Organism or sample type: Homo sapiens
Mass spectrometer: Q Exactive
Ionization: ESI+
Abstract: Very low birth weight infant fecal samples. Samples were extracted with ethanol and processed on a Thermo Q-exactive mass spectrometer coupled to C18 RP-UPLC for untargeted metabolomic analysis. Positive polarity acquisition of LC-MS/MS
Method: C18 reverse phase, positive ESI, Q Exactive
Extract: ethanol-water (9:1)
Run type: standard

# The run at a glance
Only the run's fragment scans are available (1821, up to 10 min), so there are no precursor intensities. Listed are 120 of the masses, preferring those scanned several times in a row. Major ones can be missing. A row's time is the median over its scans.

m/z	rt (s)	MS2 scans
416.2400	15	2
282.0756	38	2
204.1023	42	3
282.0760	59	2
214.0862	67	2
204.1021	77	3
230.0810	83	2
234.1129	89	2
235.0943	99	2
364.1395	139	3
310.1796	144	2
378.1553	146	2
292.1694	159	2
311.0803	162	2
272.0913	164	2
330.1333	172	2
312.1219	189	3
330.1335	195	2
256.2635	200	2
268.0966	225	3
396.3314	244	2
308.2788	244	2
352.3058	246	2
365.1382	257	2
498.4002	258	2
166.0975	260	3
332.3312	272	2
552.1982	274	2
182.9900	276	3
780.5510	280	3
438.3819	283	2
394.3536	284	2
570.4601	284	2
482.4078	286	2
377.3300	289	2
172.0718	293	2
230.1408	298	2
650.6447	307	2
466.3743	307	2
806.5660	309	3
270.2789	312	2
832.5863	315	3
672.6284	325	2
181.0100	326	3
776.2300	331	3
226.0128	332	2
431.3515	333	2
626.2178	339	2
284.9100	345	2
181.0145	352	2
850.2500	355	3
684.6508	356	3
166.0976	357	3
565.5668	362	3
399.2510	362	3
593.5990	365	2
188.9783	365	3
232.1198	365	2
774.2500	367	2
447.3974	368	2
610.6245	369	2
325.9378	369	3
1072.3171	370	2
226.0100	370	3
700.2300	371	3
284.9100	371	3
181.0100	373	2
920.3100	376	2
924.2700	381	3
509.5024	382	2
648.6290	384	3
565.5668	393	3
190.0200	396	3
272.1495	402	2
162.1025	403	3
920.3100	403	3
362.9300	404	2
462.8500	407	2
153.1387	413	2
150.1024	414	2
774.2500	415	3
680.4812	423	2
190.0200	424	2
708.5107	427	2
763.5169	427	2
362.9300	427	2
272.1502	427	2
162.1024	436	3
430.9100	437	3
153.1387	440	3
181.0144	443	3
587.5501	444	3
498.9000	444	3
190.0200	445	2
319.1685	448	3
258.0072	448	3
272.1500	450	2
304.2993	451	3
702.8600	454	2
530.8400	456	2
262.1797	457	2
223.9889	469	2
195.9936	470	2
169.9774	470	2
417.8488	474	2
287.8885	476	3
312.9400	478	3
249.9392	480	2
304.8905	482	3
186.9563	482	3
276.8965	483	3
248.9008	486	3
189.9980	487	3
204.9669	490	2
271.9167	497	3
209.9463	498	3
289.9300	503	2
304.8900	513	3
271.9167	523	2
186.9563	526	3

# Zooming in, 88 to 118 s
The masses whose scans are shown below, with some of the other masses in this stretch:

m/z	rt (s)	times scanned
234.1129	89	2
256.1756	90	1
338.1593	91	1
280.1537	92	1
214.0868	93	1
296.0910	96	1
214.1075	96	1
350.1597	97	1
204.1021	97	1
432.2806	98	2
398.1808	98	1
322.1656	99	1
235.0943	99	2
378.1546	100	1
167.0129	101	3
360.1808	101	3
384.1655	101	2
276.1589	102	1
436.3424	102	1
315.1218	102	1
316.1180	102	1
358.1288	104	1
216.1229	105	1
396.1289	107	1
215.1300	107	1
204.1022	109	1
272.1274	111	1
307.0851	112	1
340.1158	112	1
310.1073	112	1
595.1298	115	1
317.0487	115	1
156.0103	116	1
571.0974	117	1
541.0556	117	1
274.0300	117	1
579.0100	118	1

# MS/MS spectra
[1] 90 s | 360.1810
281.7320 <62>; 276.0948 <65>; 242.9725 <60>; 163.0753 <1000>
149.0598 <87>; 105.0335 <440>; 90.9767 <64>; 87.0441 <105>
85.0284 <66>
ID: [M+NH4]+ of C20H22O5; a weak lead is Di(propylene glycol) dibenzoate, CC(COCC(C)OC(=O)c1ccccc1)OC(=O)c1ccccc1 or something close to it. Class: Benzene and substituted derivatives.
Peak assignments: m/z 163.0753 C10H11O2+ | m/z 149.0598 C9H9O2+ | m/z 105.0335 C7H5O+ | m/z 87.0441 C4H7O2+ | m/z 85.0284 C4H5O2+
Possible structures for C20H22O5 [M+NH4]+ (probability): Di(propylene glycol) dibenzoate, CC(COCC(C)OC(=O)c1ccccc1)OC(=O)c1ccccc1 (0.45) | 2-(2-benzoyloxypropoxy)propyl benzoate, CC(COC(=O)c1ccccc1)OCC(C)OC(=O)c1ccccc1 (0.16) | 2-(1-benzoyloxypropan-2-yloxy)propyl benzoate, CC(COC(=O)c1ccccc1)OC(C)COC(=O)c1ccccc1 (0.10) | 3-(3-benzoyloxypropoxy)propyl benzoate, O=C(OCCCOCCCOC(=O)c1ccccc1)c1ccccc1 (0.08) | not listed (0.21)

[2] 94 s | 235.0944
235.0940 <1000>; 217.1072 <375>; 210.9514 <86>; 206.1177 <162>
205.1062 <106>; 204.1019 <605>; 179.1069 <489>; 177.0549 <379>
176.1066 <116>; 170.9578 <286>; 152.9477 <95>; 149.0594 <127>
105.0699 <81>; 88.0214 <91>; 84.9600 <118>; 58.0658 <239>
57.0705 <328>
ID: The ion is C11H16NaO4+. This scan alone may not settle the call.

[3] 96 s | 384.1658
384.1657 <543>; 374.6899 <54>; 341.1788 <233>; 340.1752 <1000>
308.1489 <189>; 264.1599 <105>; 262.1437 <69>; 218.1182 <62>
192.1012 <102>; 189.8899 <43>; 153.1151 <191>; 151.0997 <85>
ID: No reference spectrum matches. Formula candidates: C18H26NO8+ 0.43. Mass differences fit CO2 to 340.1752.

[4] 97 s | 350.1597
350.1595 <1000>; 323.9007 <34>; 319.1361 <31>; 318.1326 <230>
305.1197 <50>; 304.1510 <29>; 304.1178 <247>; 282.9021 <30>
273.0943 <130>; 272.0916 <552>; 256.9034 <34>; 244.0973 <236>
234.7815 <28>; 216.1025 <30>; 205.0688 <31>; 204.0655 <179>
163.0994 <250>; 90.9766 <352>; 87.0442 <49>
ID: Likely formula C18H23NO6 ([M+H]+, ion C18H24NO6+).
Peak assignments: m/z 350.1595 C18H24NO6+ precursor | m/z 318.1326 C17H20NO5+ loss of CH4O | m/z 304.1178 C16H18NO5+ loss of C2H6O | m/z 272.0916 C15H14NO4+ | m/z 244.0973 C14H14NO3+ | m/z 216.1025 C13H14NO2+ | m/z 204.0655 C11H10NO3+ | m/z 87.0442 C4H7O2+
Possible structures for C18H23NO6 [M+H]+ (probability): CCOC(=O)C1(C#N)C(c2ccccc2)C(OC)(OC)C1(OC)OC (0.29) | not listed (0.71)

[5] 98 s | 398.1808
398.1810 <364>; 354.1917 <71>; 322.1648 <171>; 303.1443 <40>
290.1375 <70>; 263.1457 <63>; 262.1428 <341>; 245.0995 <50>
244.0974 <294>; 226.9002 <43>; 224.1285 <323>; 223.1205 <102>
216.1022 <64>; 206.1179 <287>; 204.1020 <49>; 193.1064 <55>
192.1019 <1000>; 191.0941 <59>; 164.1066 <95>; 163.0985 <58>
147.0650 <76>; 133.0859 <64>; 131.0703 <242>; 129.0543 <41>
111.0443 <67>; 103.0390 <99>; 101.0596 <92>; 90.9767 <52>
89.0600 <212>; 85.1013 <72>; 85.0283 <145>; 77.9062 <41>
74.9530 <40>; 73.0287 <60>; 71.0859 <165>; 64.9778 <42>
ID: Tentative composition C19H28NO8+. This scan alone may not settle the call.
Peak assignments: m/z 398.1810 C19H28NO8+ precursor | m/z 354.1917 C18H28NO6+ loss of CO2 | m/z 322.1648 C17H24NO5+ loss of C2H4O3 | m/z 290.1375 C16H20NO4+ | m/z 262.1428 C15H20NO3+ | m/z 224.1285 C12H18NO3+ | m/z 216.1022 C13H14NO2+ | m/z 206.1179 C12H16NO2+ | m/z 204.1020 C12H14NO2+ | m/z 192.1019 C11H14NO2+ | m/z 164.1066 C10H14NO+ | m/z 147.0650 C6H11O4+ | m/z 133.0859 C6H13O3+ | m/z 131.0703 C6H11O3+ | m/z 129.0543 C6H9O3+ | m/z 111.0443 C6H7O2+ | m/z 103.0390 C4H7O3+ | m/z 101.0596 C5H9O2+ | m/z 89.0600 C4H9O2+ | m/z 85.1013 C6H13+ | m/z 85.0283 C4H5O2+ | m/z 73.0287 C3H5O2+ | m/z 71.0859 C5H11+

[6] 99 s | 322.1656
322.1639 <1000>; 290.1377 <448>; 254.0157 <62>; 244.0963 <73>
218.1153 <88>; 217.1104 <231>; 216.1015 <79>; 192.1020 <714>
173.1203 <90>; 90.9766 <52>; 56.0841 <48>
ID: Tentative composition C17H24NO5+.
Peak assignments: m/z 322.1639 C17H24NO5+ precursor | m/z 290.1377 C16H20NO4+ loss of CH4O | m/z 244.0963 C14H14NO3+ | m/z 216.1015 C13H14NO2+ | m/z 192.1020 C11H14NO2+

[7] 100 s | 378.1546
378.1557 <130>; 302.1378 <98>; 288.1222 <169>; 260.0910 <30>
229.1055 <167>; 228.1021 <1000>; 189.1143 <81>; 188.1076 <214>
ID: Tentative composition C19H24NO7+. Another ion of the same compound would help confirm this.
Peak assignments: m/z 378.1557 C19H24NO7+ precursor | m/z 302.1378 C17H20NO4+ loss of C2H4O3 | m/z 288.1222 C16H18NO4+ loss of C3H6O3 | m/z 228.1021 C14H14NO2+ | m/z 188.1076 C12H14NO+

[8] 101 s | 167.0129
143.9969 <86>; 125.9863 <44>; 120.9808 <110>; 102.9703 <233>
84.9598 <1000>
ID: Reads as inorganic or metal-containing ion.

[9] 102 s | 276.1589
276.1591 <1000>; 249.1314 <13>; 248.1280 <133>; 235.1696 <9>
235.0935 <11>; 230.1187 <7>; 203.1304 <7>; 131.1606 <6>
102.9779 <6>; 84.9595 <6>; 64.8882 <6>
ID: Tentative composition C16H22NO3+.
Peak assignments: m/z 276.1591 C16H22NO3+ precursor | m/z 248.1280 C14H18NO3+ loss of C2H4 | m/z 230.1187 C14H16NO2+ loss of C2H6O

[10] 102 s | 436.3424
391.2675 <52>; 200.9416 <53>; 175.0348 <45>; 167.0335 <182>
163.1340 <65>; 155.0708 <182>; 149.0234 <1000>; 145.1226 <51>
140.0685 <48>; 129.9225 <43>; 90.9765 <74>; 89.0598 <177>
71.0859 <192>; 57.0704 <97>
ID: Likely formula C26H42O4 ([M+NH4]+, ion C26H46NO4+). Class: Benzene and substituted derivatives.
Peak assignments: m/z 167.0335 C8H7O4+ | m/z 163.1340 C8H19O3+ | m/z 155.0708 C8H11O3+ | m/z 149.0234 C8H5O3+ | m/z 145.1226 C8H17O2+ | m/z 71.0859 C5H11+ | m/z 57.0704 C4H9+
Possible structures for C26H42O4 [M+NH4]+ (probability): Dinonyl phthalate, CCCCCCCCCOC(=O)c1ccccc1C(=O)OCCCCCCCCC (0.11) | Octyl decyl phthalate, CCCCCCCCCCOC(=O)c1ccccc1C(=O)OCCCCCCCC (0.05) | 1-O-heptyl 2-O-undecyl benzene-1,2-dicarboxylate, CCCCCCCCCCCOC(=O)c1ccccc1C(=O)OCCCCCCC (0.04) | bis(2-ethylheptyl) benzene-1,2-dicarboxylate, CCCCCC(CC)COC(=O)c1ccccc1C(=O)OCC(CC)CCCCC (0.03) | not listed (0.77)

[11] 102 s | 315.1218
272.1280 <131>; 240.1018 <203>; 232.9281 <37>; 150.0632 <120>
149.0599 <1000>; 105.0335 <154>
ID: [M+H]+ of C18H18O5, probably Diethylene glycol dibenzoate, O=C(OCCOCCOC(=O)c1ccccc1)c1ccccc1.
Peak assignments: m/z 149.0599 C9H9O2+ (piece *CCOC(=O)c1ccccc1) | m/z 105.0335 C7H5O+ benzoyl
Possible structures for C18H18O5 [M+H]+ (probability): Diethylene glycol dibenzoate, O=C(OCCOCCOC(=O)c1ccccc1)c1ccccc1 (0.82) | not listed (0.18)

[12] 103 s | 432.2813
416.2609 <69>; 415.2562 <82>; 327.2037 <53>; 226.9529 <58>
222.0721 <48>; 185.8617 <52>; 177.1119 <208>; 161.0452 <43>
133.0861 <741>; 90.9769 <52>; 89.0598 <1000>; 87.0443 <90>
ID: [M+NH4]+ of C18H38O10, probably Nonaethylene glycol, OCCOCCOCCOCCOCCOCCOCCOCCOCCO. Class: Organooxygen compounds.
Peak assignments: m/z 415.2562 C18H39O10+ loss of NH3 | m/z 177.1119 C8H17O4+ (piece *CCOCCOCCOCCO) | m/z 161.0452 C6H9O5+ | m/z 133.0861 C6H13O3+ (piece *CCOCCOCCO) | m/z 89.0598 C4H9O2+ (piece *CCOCCO) | m/z 87.0443 C4H7O2+
Possible structures for C18H38O10 [M+NH4]+ (probability): Nonaethylene glycol, OCCOCCOCCOCCOCCOCCOCCOCCOCCO (0.87) | not listed (0.13)

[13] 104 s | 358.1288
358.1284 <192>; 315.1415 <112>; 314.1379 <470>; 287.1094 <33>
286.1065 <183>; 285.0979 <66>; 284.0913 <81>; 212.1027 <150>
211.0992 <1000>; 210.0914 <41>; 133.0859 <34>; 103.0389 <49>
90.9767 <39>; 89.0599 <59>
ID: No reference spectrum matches. Formula candidates: C19H20NO6+ 0.87. Top candidate: [M+H]+ of C19H19NO6. If C19H20NO6+: fragments: 314.1379 C18H20NO4+, 286.1065 C16H16NO4+, 284.0913 C16H14NO4+, 210.0914 C14H12NO+, 103.0389 C4H7O3+, 89.0599 C4H9O2+. Mass differences fit CO2 to 314.1379.

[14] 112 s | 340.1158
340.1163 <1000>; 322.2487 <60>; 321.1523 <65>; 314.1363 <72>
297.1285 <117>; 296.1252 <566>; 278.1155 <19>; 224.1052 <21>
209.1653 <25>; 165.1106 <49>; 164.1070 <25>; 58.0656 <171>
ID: The ion is C17H19NNaO5+. Another ion of the same compound would help confirm this.
Peak assignments: m/z 340.1163 C17H19NNaO5+ precursor | m/z 296.1252 C16H19NNaO3+ loss of CO2 | m/z 164.1070 C10H14NO+ | m/z 58.0656 C3H8N+

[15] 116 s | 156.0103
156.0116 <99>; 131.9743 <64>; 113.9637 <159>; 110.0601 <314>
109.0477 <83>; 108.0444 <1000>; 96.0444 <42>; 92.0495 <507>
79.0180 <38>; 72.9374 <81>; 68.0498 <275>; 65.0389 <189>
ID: Sulfanilic acid, Nc1ccc(S(=O)(=O)O)cc1; C6H7NO3S, [M+H-H2O]+. No standard was run. Class: Benzene and substituted derivatives.
Peak assignments: m/z 156.0116 C6H6NO2S+ precursor | m/z 113.9637 C3NO2S+ loss of C3H6 | m/z 108.0444 C6H6NO+ loss of OS | m/z 96.0444 C5H6NO+ loss of COS | m/z 92.0495 C6H6N+ (piece *c1ccc(N)cc1) | m/z 68.0498 C4H6N+ loss of C2O2S | m/z 65.0389 C5H5+ loss of CHNO2S
Possible structures for C6H7NO3S [M+H-H2O]+ (probability): Sulfanilic acid, Nc1ccc(S(=O)(=O)O)cc1 (0.97) | not listed (0.03)

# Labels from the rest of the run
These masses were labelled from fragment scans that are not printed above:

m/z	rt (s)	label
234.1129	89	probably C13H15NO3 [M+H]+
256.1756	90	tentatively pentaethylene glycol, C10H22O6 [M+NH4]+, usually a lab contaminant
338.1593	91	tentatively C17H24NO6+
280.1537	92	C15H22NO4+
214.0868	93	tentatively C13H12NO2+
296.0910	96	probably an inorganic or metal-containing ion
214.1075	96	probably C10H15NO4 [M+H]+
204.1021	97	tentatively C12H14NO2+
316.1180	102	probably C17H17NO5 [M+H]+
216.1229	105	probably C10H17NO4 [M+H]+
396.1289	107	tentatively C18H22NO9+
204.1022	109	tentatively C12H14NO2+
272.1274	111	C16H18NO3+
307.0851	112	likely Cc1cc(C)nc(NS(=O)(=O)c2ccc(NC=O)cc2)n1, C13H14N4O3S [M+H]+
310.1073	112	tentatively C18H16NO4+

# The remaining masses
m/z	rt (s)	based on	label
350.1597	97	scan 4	probably C18H23NO6 [M+H]+
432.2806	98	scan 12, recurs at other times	likely Nonaethylene glycol, C18H38O10 [M+NH4]+, usually a lab contaminant (perhaps background, or a peak's tail)
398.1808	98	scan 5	tentatively C19H28NO8+
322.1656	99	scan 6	tentatively C17H24NO5+
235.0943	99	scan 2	probably C11H16NaO4+
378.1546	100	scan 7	tentatively C19H24NO7+
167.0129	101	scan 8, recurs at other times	probably an inorganic or metal-containing ion (perhaps background, or a peak's tail)
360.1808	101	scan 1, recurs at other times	tentatively Di(propylene glycol) dibenzoate or an isomer, C20H22O5 [M+NH4]+, usually a lab contaminant (perhaps background, or a peak's tail)
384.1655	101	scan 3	unassigned
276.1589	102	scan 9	tentatively C16H22NO3+
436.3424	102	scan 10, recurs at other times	probably C26H42O4 [M+NH4]+ (perhaps background, or a peak's tail)
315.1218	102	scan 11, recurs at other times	likely Diethylene glycol dibenzoate, C18H18O5 [M+H]+, usually a lab contaminant (perhaps background, or a peak's tail)
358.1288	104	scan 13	unassigned
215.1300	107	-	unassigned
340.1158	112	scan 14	probably C17H19NNaO5+
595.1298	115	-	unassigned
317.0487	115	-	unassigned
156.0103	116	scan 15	Sulfanilic acid, C6H7NO3S [M+H-H2O]+, usually a lab contaminant
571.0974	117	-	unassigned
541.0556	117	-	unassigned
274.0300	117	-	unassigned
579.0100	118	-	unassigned